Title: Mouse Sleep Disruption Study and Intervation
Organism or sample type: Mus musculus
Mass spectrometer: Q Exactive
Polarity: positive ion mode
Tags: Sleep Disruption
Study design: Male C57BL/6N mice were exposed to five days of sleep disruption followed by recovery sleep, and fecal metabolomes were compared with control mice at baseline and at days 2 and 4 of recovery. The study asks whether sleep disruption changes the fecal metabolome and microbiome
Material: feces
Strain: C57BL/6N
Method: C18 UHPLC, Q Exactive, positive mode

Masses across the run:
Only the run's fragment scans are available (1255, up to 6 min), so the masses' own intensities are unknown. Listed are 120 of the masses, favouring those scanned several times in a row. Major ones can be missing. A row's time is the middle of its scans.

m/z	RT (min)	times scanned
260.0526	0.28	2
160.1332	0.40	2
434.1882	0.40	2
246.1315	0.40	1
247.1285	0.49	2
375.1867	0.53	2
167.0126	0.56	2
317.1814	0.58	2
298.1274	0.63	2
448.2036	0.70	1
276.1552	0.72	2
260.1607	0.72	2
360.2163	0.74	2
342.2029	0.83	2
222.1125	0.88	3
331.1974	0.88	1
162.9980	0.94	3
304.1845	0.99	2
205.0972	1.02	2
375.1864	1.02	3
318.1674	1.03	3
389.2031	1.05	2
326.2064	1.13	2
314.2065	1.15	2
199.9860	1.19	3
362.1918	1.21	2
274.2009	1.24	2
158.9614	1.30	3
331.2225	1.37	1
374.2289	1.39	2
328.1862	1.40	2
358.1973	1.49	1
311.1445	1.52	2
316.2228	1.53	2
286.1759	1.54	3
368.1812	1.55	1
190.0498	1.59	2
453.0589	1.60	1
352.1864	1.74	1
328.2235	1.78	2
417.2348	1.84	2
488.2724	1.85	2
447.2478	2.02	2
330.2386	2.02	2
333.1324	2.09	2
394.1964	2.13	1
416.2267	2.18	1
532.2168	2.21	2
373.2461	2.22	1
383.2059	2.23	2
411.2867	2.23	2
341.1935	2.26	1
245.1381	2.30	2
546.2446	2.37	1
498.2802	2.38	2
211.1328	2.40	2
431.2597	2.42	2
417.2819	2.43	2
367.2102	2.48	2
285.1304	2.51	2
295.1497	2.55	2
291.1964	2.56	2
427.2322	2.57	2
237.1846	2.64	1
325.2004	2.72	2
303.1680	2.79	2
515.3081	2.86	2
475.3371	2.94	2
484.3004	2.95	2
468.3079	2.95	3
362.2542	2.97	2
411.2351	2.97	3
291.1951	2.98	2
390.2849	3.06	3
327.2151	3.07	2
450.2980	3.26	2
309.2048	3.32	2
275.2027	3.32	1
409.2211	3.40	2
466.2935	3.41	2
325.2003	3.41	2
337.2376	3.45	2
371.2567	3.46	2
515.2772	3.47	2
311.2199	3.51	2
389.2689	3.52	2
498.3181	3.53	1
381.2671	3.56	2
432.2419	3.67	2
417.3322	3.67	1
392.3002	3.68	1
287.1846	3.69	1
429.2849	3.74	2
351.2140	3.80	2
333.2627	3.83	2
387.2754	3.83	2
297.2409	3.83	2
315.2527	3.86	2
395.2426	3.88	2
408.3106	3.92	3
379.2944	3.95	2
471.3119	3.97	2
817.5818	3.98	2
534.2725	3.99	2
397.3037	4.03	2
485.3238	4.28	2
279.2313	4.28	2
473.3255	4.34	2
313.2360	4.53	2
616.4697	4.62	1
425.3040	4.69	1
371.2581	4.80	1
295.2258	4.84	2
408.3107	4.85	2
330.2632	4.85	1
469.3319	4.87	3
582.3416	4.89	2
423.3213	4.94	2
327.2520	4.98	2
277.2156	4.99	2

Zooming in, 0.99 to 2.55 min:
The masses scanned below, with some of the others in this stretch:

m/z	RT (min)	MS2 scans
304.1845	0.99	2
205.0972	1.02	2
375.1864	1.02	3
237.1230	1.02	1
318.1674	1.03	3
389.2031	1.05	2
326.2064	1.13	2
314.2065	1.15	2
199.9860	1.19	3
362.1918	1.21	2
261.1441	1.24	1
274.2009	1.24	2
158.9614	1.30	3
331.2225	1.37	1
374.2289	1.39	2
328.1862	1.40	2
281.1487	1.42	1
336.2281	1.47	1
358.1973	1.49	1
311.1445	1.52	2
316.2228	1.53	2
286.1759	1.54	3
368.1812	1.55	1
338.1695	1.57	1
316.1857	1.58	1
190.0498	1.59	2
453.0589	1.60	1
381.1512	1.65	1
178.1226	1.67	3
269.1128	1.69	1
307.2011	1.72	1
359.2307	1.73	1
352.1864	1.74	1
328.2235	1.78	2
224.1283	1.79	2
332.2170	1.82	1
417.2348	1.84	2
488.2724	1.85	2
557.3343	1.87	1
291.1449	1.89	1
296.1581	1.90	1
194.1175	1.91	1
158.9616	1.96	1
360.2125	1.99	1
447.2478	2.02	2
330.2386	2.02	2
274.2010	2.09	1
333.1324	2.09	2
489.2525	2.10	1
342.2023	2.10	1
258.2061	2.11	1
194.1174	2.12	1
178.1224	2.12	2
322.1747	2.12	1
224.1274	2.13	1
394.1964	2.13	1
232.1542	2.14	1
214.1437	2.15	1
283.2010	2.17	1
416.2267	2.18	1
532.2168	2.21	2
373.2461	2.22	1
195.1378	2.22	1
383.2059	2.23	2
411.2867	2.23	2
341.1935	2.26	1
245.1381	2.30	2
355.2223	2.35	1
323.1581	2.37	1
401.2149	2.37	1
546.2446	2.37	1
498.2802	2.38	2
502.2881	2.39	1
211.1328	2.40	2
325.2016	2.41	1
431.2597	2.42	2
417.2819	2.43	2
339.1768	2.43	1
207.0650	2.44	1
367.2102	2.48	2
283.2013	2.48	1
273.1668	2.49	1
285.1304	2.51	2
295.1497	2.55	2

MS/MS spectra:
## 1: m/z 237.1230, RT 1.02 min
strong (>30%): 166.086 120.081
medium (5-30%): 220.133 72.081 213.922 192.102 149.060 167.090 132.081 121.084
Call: C12H17N2O3+; most likely C12H16N2O3 as [M+H]+. No structure assigned. Class: Carboxylic acids and derivatives.
Ranked candidates for C12H16N2O3 [M+H]+: Ala-phe, CC(N)C(=O)NC(Cc1ccccc1)C(=O)O (0.16); beta-Ala-Phe, NCCC(=O)NC(Cc1ccccc1)C(=O)O (0.10); 2-[[2-(methylamino)acetyl]amino]-3-phenylpropanoic acid, CNCC(=O)NC(Cc1ccccc1)C(=O)O (in silico) (0.03); other (0.71)
Peak formulas, by exact mass: 192.102 C11H14NO2+ loss of CH3NO; 166.086 C9H12NO2+ loss of C3H5NO; 149.060 C9H9O2+ loss of C3H8N2O; 132.081 C9H10N+; 120.081 C8H10N+; 72.081 C4H10N+

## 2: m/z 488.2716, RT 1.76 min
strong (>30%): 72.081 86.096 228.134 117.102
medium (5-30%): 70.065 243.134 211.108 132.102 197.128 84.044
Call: C21H38N5O8+; most likely C21H37N5O8 as [M+H]+. No structure assigned.
Ranked candidates for C21H37N5O8 [M+H]+: CC(C)CC(NC(=O)C(CCC(=O)O)NC(=O)C(CCC(N)=O)NC(=O)C(N)C(C)C)C(=O)O (in silico) (0.09); CCC(C)C(NC(=O)C(CCC(=O)O)NC(=O)C(CCC(N)=O)NC(=O)C(N)C(C)C)C(=O)O (in silico) (0.04); other (0.87)
Peak formulas, by exact mass: 243.134 C11H19N2O4+; 228.134 C10H18N3O3+; 211.108 C10H15N2O3+; 197.128 C10H17N2O2+; 132.102 C6H14NO2+; 117.102 C5H13N2O+; 86.096 C5H12N+; 84.044 C4H6NO+; 72.081 C4H10N+; 70.065 C4H8N+

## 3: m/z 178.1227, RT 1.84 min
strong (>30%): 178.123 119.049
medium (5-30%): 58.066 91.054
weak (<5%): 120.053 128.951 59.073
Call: Ion formula C11H16NO+; adduct and structure open. Class: Benzene and substituted derivatives.
Ranked candidates for C11H16NO [M]+: (3-formylphenyl)methyl-trimethylazanium, C[N+](C)(C)Cc1cccc(C=O)c1 (0.34); (2-formylphenyl)methyl-trimethylazanium, C[N+](C)(C)Cc1ccccc1C=O (0.27); trimethyl(phenacyl)azanium, C[N+](C)(C)CC(=O)c1ccccc1 (0.16); (4-formylphenyl)methyl-trimethylazanium, C[N+](C)(C)Cc1ccc(C=O)cc1 (0.04); other (0.19)
Peak formulas, by exact mass: 178.123 C11H16NO+ precursor; 119.049 C8H7O+ loss of C3H9N; 91.054 C7H7+ loss of C4H9NO; 58.066 C3H8N+

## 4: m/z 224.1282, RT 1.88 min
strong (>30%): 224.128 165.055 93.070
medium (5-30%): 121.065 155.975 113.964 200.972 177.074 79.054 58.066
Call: Ion formula C12H18NO3+; adduct and structure open.
Peak formulas, by exact mass: 224.128 C12H18NO3+ precursor; 165.055 C9H9O3+ loss of C3H9N; 121.065 C8H9O+; 93.070 C7H9+; 79.054 C6H7+; 58.066 C3H8N+

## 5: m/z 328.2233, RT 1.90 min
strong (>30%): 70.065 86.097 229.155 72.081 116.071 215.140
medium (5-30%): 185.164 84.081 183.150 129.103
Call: C16H30N3O4+; most likely C16H29N3O4 as [M+H]+. No structure assigned. Class: Carboxylic acids and derivatives.
Ranked candidates for C16H29N3O4 [M+H]+: Ile-Val-Pro, CCC(C)C(N)C(=O)NC(C(=O)N1CCCC1C(=O)O)C(C)C (0.14); Leu-Val-Pro, CC(C)CC(N)C(=O)NC(C(=O)N1CCCC1C(=O)O)C(C)C (0.06); Val-Ile-Pro, CCC(C)C(NC(=O)C(N)C(C)C)C(=O)N1CCCC1C(=O)O (0.06); other (0.74)
Peak formulas, by exact mass: 229.155 C11H21N2O3+ loss of C5H9NO; 215.140 C10H19N2O3+; 185.164 C10H21N2O+; 183.150 C10H19N2O+; 129.103 C6H13N2O+; 116.071 C5H10NO2+; 86.097 C5H12N+; 84.081 C5H10N+; 72.081 C4H10N+; 70.065 C4H8N+

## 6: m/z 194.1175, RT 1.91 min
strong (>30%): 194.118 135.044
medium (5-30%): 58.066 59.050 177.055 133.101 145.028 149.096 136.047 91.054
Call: Ion formula C11H16NO2+; adduct and structure open.
Ranked candidates for C11H16NO2 [M]+: (4-carboxyphenyl)methyl-trimethylazanium, C[N+](C)(C)Cc1ccc(C(=O)O)cc1 (0.15); other (0.85)
Peak formulas, by exact mass: 194.118 C11H16NO2+ precursor; 149.096 C10H13O+ loss of CH3NO; 135.044 C8H7O2+ loss of C3H9N; 133.101 C10H13+ loss of CH3NO2; 91.054 C7H7+; 59.050 C3H7O+; 58.066 C3H8N+

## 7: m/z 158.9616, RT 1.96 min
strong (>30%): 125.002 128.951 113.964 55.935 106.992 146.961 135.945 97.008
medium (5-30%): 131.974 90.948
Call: Likely salt cluster ion.

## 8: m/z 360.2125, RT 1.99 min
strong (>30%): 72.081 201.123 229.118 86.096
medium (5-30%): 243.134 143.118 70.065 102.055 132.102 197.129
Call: C16H30N3O6+; most likely C16H29N3O6 as [M+H]+. No structure assigned.
Ranked candidates for C16H29N3O6 [M+H]+: Val-Glu-Ile, CCC(C)C(NC(=O)C(CCC(=O)O)NC(=O)C(N)C(C)C)C(=O)O (0.07); Glu-Val-Ile, CCC(C)C(NC(=O)C(NC(=O)C(N)CCC(=O)O)C(C)C)C(=O)O (0.03); other (0.90)
Peak formulas, by exact mass: 243.134 C11H19N2O4+; 229.118 C10H17N2O4+; 201.123 C9H17N2O3+; 197.129 C10H17N2O2+; 143.118 C7H15N2O+; 132.102 C6H14NO2+; 102.055 C4H8NO2+; 86.096 C5H12N+; 72.081 C4H10N+; 70.065 C4H8N+

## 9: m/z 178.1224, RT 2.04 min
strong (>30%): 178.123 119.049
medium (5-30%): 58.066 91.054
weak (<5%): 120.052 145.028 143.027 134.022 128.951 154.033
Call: Ion formula C11H16NO+; adduct and structure open. A better scan would help confirm this.
Ranked candidates for C11H16NO [M]+: (2-formylphenyl)methyl-trimethylazanium, C[N+](C)(C)Cc1ccccc1C=O (0.14); trimethyl(phenacyl)azanium, C[N+](C)(C)CC(=O)c1ccccc1 (0.08); (3-formylphenyl)methyl-trimethylazanium, C[N+](C)(C)Cc1cccc(C=O)c1 (0.05); other (0.73)
Peak formulas, by exact mass: 178.123 C11H16NO+ precursor; 119.049 C8H7O+ loss of C3H9N; 91.054 C7H7+ loss of C4H9NO; 58.066 C3H8N+

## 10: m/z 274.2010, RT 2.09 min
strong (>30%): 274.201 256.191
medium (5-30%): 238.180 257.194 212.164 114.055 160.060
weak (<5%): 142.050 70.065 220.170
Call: C14H28NO4+; most likely C14H27NO4 as [M+H]+. No structure assigned.
Peak formulas, by exact mass: 274.201 C14H28NO4+ precursor; 256.191 C14H26NO3+ loss of H2O; 238.180 C14H24NO2+ loss of 2 H2O; 220.170 C14H22NO+ loss of 3 H2O; 212.164 C12H22NO2+ loss of C2H6O2; 160.060 C6H10NO4+; 142.050 C6H8NO3+; 114.055 C5H8NO2+; 70.065 C4H8N+

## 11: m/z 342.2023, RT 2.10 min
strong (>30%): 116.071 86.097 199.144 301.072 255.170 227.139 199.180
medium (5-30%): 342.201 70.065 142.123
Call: C16H28N3O5+; most likely C16H27N3O5 as [M+H]+. No structure assigned.
Peak formulas, by exact mass: 342.201 C16H28N3O5+ precursor; 255.170 C13H23N2O3+ loss of C3H5NO2; 227.139 C11H19N2O3+; 199.180 C11H23N2O+; 199.144 C10H19N2O2+; 142.123 C8H16NO+; 116.071 C5H10NO2+; 86.097 C5H12N+; 70.065 C4H8N+

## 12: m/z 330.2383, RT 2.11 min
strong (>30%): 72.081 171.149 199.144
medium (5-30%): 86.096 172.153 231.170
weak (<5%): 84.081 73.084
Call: Tentatively Val-Val-Ile, CCC(C)C(NC(=O)C(NC(=O)C(N)C(C)C)C(C)C)C(=O)O or a related isomer (C16H31N3O4, [M+H]+). Class: Polypeptides.
Ranked candidates for C16H31N3O4 [M+H]+: Val-Val-Ile, CCC(C)C(NC(=O)C(NC(=O)C(N)C(C)C)C(C)C)C(=O)O (0.21); Val-Ile-Val, CCC(C)C(NC(=O)C(N)C(C)C)C(=O)NC(C(=O)O)C(C)C (0.13); other (0.66)
Peak formulas, by exact mass: 231.170 C11H23N2O3+ loss of C5H9NO; 199.144 C10H19N2O2+; 171.149 C9H19N2O+; 86.096 C5H12N+; 84.081 C5H10N+; 72.081 C4H10N+

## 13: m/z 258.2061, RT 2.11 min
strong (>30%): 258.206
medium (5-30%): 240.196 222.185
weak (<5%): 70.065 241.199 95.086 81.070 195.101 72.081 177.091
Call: C14H28NO3+; most likely C14H27NO3 as [M+H]+. No structure assigned.
Ranked candidates for C14H27NO3 [M+H]+: CC1NC(CCCCCCCC(=O)O)CCC1O (0.26); other (0.74)
Peak formulas, by exact mass: 258.206 C14H28NO3+ precursor; 240.196 C14H26NO2+ loss of H2O; 222.185 C14H24NO+ loss of 2 H2O; 95.086 C7H11+; 81.070 C6H9+; 72.081 C4H10N+; 70.065 C4H8N+

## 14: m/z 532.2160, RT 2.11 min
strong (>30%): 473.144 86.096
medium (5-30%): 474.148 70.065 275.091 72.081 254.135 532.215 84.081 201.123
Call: Precursor loses C3H9N to 473.144. Low-mass fragments fit 86.096 C5H12N+, 84.081 C5H10N+, 72.081 C4H10N+, 70.065 C4H8N+. No formula scored well. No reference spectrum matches.

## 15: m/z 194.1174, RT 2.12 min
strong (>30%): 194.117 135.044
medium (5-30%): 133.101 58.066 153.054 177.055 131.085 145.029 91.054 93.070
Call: Ion formula C11H16NO2+; adduct and structure open.
Peak formulas, by exact mass: 194.117 C11H16NO2+ precursor; 135.044 C8H7O2+ loss of C3H9N; 133.101 C10H13+ loss of CH3NO2; 131.085 C10H11+ loss of CH5NO2; 93.070 C7H9+; 91.054 C7H7+; 58.066 C3H8N+

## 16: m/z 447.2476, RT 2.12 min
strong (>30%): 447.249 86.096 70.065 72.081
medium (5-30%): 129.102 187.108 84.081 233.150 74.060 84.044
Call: Low-mass fragments fit 129.102 C6H13N2O+, 86.096 C5H12N+, 84.081 C5H10N+, 84.044 C4H6NO+, 74.060 C3H8NO+, 72.081 C4H10N+, 70.065 C4H8N+. Tentative formulas, best first: C24H35N2O6+ 0.25. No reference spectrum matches.

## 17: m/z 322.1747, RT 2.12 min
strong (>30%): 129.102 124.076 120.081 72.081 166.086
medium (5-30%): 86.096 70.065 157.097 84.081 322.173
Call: C16H24N3O4+; most likely C16H23N3O4 as [M+H]+. No structure assigned.
Peak formulas, by exact mass: 322.173 C16H24N3O4+ precursor; 166.086 C9H12NO2+; 157.097 C7H13N2O2+; 129.102 C6H13N2O+; 124.076 C7H10NO+; 120.081 C8H10N+; 86.096 C5H12N+; 84.081 C5H10N+; 72.081 C4H10N+; 70.065 C4H8N+

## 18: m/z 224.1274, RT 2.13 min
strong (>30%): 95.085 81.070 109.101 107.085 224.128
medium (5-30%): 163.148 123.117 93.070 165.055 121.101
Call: Ion formula C12H18NO3+; adduct and structure open.
Peak formulas, by exact mass: 224.128 C12H18NO3+ precursor; 165.055 C9H9O3+ loss of C3H9N; 123.117 C9H15+; 109.101 C8H13+; 107.085 C8H11+; 95.085 C7H11+; 93.070 C7H9+; 81.070 C6H9+

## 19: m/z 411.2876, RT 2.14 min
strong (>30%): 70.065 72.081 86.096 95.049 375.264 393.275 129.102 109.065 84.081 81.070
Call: Best ion formula, uncertain: C22H39N2O5+.
Peak formulas, by exact mass: 393.275 C22H37N2O4+ loss of H2O; 375.264 C22H35N2O3+ loss of 2 H2O; 129.102 C6H13N2O+; 109.065 C7H9O+; 95.049 C6H7O+; 86.096 C5H12N+; 84.081 C5H10N+; 81.070 C6H9+; 72.081 C4H10N+; 70.065 C4H8N+

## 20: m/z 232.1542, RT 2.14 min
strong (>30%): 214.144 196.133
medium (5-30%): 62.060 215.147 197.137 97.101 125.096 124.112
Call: Ion formula C11H22NO4+; adduct and structure open. Class: Hydroxy acids and derivatives.
Peak formulas, by exact mass: 214.144 C11H20NO3+ loss of H2O; 196.133 C11H18NO2+ loss of 2 H2O; 125.096 C8H13O+; 124.112 C8H14N+; 97.101 C7H13+; 62.060 C2H8NO+

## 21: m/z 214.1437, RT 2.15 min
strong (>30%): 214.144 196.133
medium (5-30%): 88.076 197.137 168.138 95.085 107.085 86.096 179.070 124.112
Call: Ion formula C11H20NO3+; adduct and structure open.
Peak formulas, by exact mass: 214.144 C11H20NO3+ precursor; 196.133 C11H18NO2+ loss of H2O; 168.138 C10H18NO+ loss of CH2O2; 124.112 C8H14N+ loss of C3H6O3; 107.085 C8H11+; 95.085 C7H11+; 88.076 C4H10NO+; 86.096 C5H12N+

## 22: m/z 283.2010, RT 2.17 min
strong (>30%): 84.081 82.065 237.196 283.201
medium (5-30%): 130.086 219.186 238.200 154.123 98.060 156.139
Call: Ion formula C15H27N2O3+; adduct and structure open. Class: Carboxylic acids and derivatives.
Peak formulas, by exact mass: 283.201 C15H27N2O3+ precursor; 237.196 C14H25N2O+ loss of CH2O2; 219.186 C14H23N2+ loss of CH2O2 + H2O; 156.139 C9H18NO+; 154.123 C9H16NO+; 130.086 C6H12NO2+; 98.060 C5H8NO+; 84.081 C5H10N+; 82.065 C5H8N+

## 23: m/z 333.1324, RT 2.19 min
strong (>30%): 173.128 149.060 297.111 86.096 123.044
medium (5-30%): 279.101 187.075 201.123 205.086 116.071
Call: Precursor loses 2 H2O to 297.111, 3 H2O to 279.101, C6H10O4 to 187.075. Low-mass fragments fit 116.071 C5H10NO2+, 86.096 C5H12N+. No formula scored well. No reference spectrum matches.

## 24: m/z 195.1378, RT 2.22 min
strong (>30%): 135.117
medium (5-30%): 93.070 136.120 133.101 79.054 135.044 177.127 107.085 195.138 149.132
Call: Ion formula C12H19O2+; adduct and structure open.
Peak formulas, by exact mass: 195.138 C12H19O2+ precursor; 177.127 C12H17O+ loss of H2O; 149.132 C11H17+ loss of CH2O2; 135.117 C10H15+ loss of C2H4O2; 133.101 C10H13+ loss of C2H6O2; 107.085 C8H11+ loss of C4H8O2; 93.070 C7H9+; 79.054 C6H7+

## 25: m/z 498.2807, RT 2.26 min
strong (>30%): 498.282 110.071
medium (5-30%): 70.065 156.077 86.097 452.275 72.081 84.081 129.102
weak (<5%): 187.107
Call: Precursor loses CH2O2 to 452.275. Tentative formulas, best first: C24H40N3O8+ 0.71. Top candidate: [M+H]+ of C24H39N3O8. Under C24H40N3O8+: fragment formulas: 452.275 C23H38N3O6+, 187.107 C8H15N2O3+, 156.077 C6H10N3O2+, 129.102 C6H13N2O+, 110.071 C5H8N3+, 86.097 C5H12N+, 84.081 C5H10N+, 72.081 C4H10N+, 70.065 C4H8N+. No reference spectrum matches.

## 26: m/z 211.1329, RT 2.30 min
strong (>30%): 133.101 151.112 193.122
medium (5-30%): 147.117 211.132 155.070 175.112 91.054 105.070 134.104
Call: Putatively Jasmonic acid (C12H18O3, [M+H]+): C(C=CCC)C1C(=O)CCC1CC(=O)O. Compound class: Lipids and lipid-like molecules > Fatty Acyls.
Peak formulas, by exact mass: 211.132 C12H19O3+ precursor; 193.122 C12H17O2+ loss of H2O; 175.112 C12H15O+ loss of 2 H2O; 155.070 C8H11O3+ from *CC1C(=O)CCC1CC(=O)O; 151.112 C10H15O+ from *C1CCC(=O)C1CC=CCC; 147.117 C11H15+ loss of CH2O2 + H2O; 133.101 C10H13+ loss of C2H6O3; 105.070 C8H9+; 91.054 C7H7+

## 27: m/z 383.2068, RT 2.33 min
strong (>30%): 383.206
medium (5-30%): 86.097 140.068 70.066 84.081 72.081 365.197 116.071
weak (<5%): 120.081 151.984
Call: Best ion formula, uncertain: C21H27N4O3+. This ion alone may not settle the call.
Peak formulas, by exact mass: 383.206 C21H27N4O3+ precursor; 365.197 C21H25N4O2+ loss of H2O; 120.081 C8H10N+; 116.071 C5H10NO2+; 86.097 C5H12N+; 84.081 C5H10N+; 72.081 C4H10N+; 70.066 C4H8N+

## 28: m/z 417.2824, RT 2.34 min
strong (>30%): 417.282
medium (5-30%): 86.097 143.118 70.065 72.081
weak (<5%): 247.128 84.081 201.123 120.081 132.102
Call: Low-mass fragments fit 143.118 C7H15N2O+, 120.081 C8H10N+, 86.097 C5H12N+, 84.081 C5H10N+, 72.081 C4H10N+, 70.065 C4H8N+. No formula scored well. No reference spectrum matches.

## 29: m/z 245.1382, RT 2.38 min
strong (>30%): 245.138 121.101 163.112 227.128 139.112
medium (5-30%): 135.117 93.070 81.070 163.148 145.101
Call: Ion formula C12H21O5+; adduct and structure open.
Peak formulas, by exact mass: 245.138 C12H21O5+ precursor; 227.128 C12H19O4+ loss of H2O; 163.112 C11H15O+; 145.101 C11H13+; 139.112 C9H15O+; 135.117 C10H15+; 93.070 C7H9+; 81.070 C6H9+

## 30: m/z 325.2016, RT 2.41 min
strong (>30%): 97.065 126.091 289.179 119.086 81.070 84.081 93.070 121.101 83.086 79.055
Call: Low-mass fragments fit 119.086 C9H11+, 93.070 C7H9+, 84.081 C5H10N+, 83.086 C6H11+, 81.070 C6H9+, 79.055 C6H7+. No formula scored well. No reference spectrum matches.

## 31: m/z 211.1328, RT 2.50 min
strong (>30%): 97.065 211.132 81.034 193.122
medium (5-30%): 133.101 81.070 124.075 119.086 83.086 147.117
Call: Ion formula C12H19O3+; adduct and structure open.
Peak formulas, by exact mass: 211.132 C12H19O3+ precursor; 193.122 C12H17O2+ loss of H2O; 147.117 C11H15+ loss of CH2O2 + H2O; 133.101 C10H13+ loss of C2H6O3; 119.086 C9H11+ loss of C3H8O3; 97.065 C6H9O+; 83.086 C6H11+; 81.070 C6H9+; 81.034 C5H5O+

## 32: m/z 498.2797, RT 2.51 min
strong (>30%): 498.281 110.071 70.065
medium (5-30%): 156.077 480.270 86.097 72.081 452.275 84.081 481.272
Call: Precursor loses H2O to 480.270, CH2O2 to 452.275. Tentative formulas, best first: C24H40N3O8+ 0.73. Top candidate: [M+H]+ of C24H39N3O8. Under C24H40N3O8+: fragments: 480.270 C24H38N3O7+, 452.275 C23H38N3O6+, 156.077 C6H10N3O2+, 110.071 C5H8N3+, 86.097 C5H12N+, 84.081 C5H10N+, 72.081 C4H10N+, 70.065 C4H8N+. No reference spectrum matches.

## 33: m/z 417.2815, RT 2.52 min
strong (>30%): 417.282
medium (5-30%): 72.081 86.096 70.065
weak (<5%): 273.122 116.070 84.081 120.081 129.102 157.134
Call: Low-mass fragments fit 157.134 C8H17N2O+, 120.081 C8H10N+, 116.070 C5H10NO2+, 86.096 C5H12N+, 84.081 C5H10N+, 72.081 C4H10N+, 70.065 C4H8N+. No formula scored well. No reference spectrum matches.

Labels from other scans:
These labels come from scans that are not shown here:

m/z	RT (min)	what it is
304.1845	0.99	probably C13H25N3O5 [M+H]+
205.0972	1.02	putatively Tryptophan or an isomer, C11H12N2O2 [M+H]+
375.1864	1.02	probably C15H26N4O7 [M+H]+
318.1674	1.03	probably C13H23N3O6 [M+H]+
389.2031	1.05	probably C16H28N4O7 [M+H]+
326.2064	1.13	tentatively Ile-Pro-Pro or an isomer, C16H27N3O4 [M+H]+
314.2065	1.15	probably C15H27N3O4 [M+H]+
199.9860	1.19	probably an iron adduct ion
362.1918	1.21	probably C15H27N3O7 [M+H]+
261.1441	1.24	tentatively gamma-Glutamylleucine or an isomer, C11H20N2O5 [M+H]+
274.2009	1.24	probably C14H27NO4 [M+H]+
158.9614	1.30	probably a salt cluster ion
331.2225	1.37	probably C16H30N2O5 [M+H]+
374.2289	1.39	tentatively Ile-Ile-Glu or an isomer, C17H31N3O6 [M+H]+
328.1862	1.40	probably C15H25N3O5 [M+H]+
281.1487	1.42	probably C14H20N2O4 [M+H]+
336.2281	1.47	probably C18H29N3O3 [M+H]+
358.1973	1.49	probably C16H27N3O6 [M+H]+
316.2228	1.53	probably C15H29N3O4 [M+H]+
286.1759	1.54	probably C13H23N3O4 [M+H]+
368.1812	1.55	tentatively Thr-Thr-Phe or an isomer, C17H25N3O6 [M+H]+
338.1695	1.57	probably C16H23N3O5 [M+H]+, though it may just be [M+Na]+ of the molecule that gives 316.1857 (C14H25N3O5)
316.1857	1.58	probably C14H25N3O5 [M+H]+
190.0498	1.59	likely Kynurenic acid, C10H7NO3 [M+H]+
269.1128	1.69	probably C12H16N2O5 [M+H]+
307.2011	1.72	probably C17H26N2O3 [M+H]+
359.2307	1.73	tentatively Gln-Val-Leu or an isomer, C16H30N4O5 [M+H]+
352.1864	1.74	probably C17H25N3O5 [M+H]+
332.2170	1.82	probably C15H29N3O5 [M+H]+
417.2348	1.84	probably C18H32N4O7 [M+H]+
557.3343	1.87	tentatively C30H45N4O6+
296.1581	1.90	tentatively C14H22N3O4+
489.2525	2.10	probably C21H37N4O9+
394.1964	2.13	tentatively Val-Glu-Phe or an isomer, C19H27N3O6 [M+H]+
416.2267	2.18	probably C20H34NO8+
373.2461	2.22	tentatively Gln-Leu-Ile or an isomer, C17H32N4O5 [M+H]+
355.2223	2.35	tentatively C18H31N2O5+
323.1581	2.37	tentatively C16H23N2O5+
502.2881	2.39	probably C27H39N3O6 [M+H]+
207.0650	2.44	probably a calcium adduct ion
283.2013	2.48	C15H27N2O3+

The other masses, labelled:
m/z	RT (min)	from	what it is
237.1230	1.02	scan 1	probably C12H16N2O3 [M+H]+
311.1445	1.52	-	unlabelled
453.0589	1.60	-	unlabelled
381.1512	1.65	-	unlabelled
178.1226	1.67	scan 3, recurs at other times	C11H16NO+ (perhaps background, or a peak's tail)
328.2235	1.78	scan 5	probably C16H29N3O4 [M+H]+
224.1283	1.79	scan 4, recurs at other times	C12H18NO3+ (perhaps background, or a peak's tail)
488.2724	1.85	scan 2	probably C21H37N5O8 [M+H]+
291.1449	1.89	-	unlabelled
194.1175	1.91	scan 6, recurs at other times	C11H16NO2+ (perhaps background, or a peak's tail)
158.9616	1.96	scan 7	probably a salt cluster ion
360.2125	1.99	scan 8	probably C16H29N3O6 [M+H]+
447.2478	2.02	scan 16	unlabelled
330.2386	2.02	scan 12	tentatively Val-Val-Ile or an isomer, C16H31N3O4 [M+H]+
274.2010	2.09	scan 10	probably C14H27NO4 [M+H]+
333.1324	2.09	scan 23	unlabelled
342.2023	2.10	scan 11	probably C16H27N3O5 [M+H]+
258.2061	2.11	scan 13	probably C14H27NO3 [M+H]+
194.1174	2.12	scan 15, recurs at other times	C11H16NO2+ (perhaps background, or a peak's tail)
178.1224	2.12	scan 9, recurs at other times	probably C11H16NO+ (perhaps background, or a peak's tail)
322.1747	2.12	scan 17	probably C16H23N3O4 [M+H]+
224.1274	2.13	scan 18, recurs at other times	C12H18NO3+ (perhaps background, or a peak's tail)
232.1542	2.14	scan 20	C11H22NO4+
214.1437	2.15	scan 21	C11H20NO3+
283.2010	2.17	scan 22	C15H27N2O3+
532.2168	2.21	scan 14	unlabelled
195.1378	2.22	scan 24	C12H19O2+
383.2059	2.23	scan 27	tentatively C21H27N4O3+
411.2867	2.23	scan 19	tentatively C22H39N2O5+
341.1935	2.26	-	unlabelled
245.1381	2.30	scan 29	C12H21O5+
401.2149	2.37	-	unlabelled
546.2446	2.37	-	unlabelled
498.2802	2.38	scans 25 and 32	unlabelled
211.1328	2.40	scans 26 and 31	putatively Jasmonic acid, C12H18O3 [M+H]+
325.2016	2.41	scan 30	unlabelled
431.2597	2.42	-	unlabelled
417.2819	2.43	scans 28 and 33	unlabelled
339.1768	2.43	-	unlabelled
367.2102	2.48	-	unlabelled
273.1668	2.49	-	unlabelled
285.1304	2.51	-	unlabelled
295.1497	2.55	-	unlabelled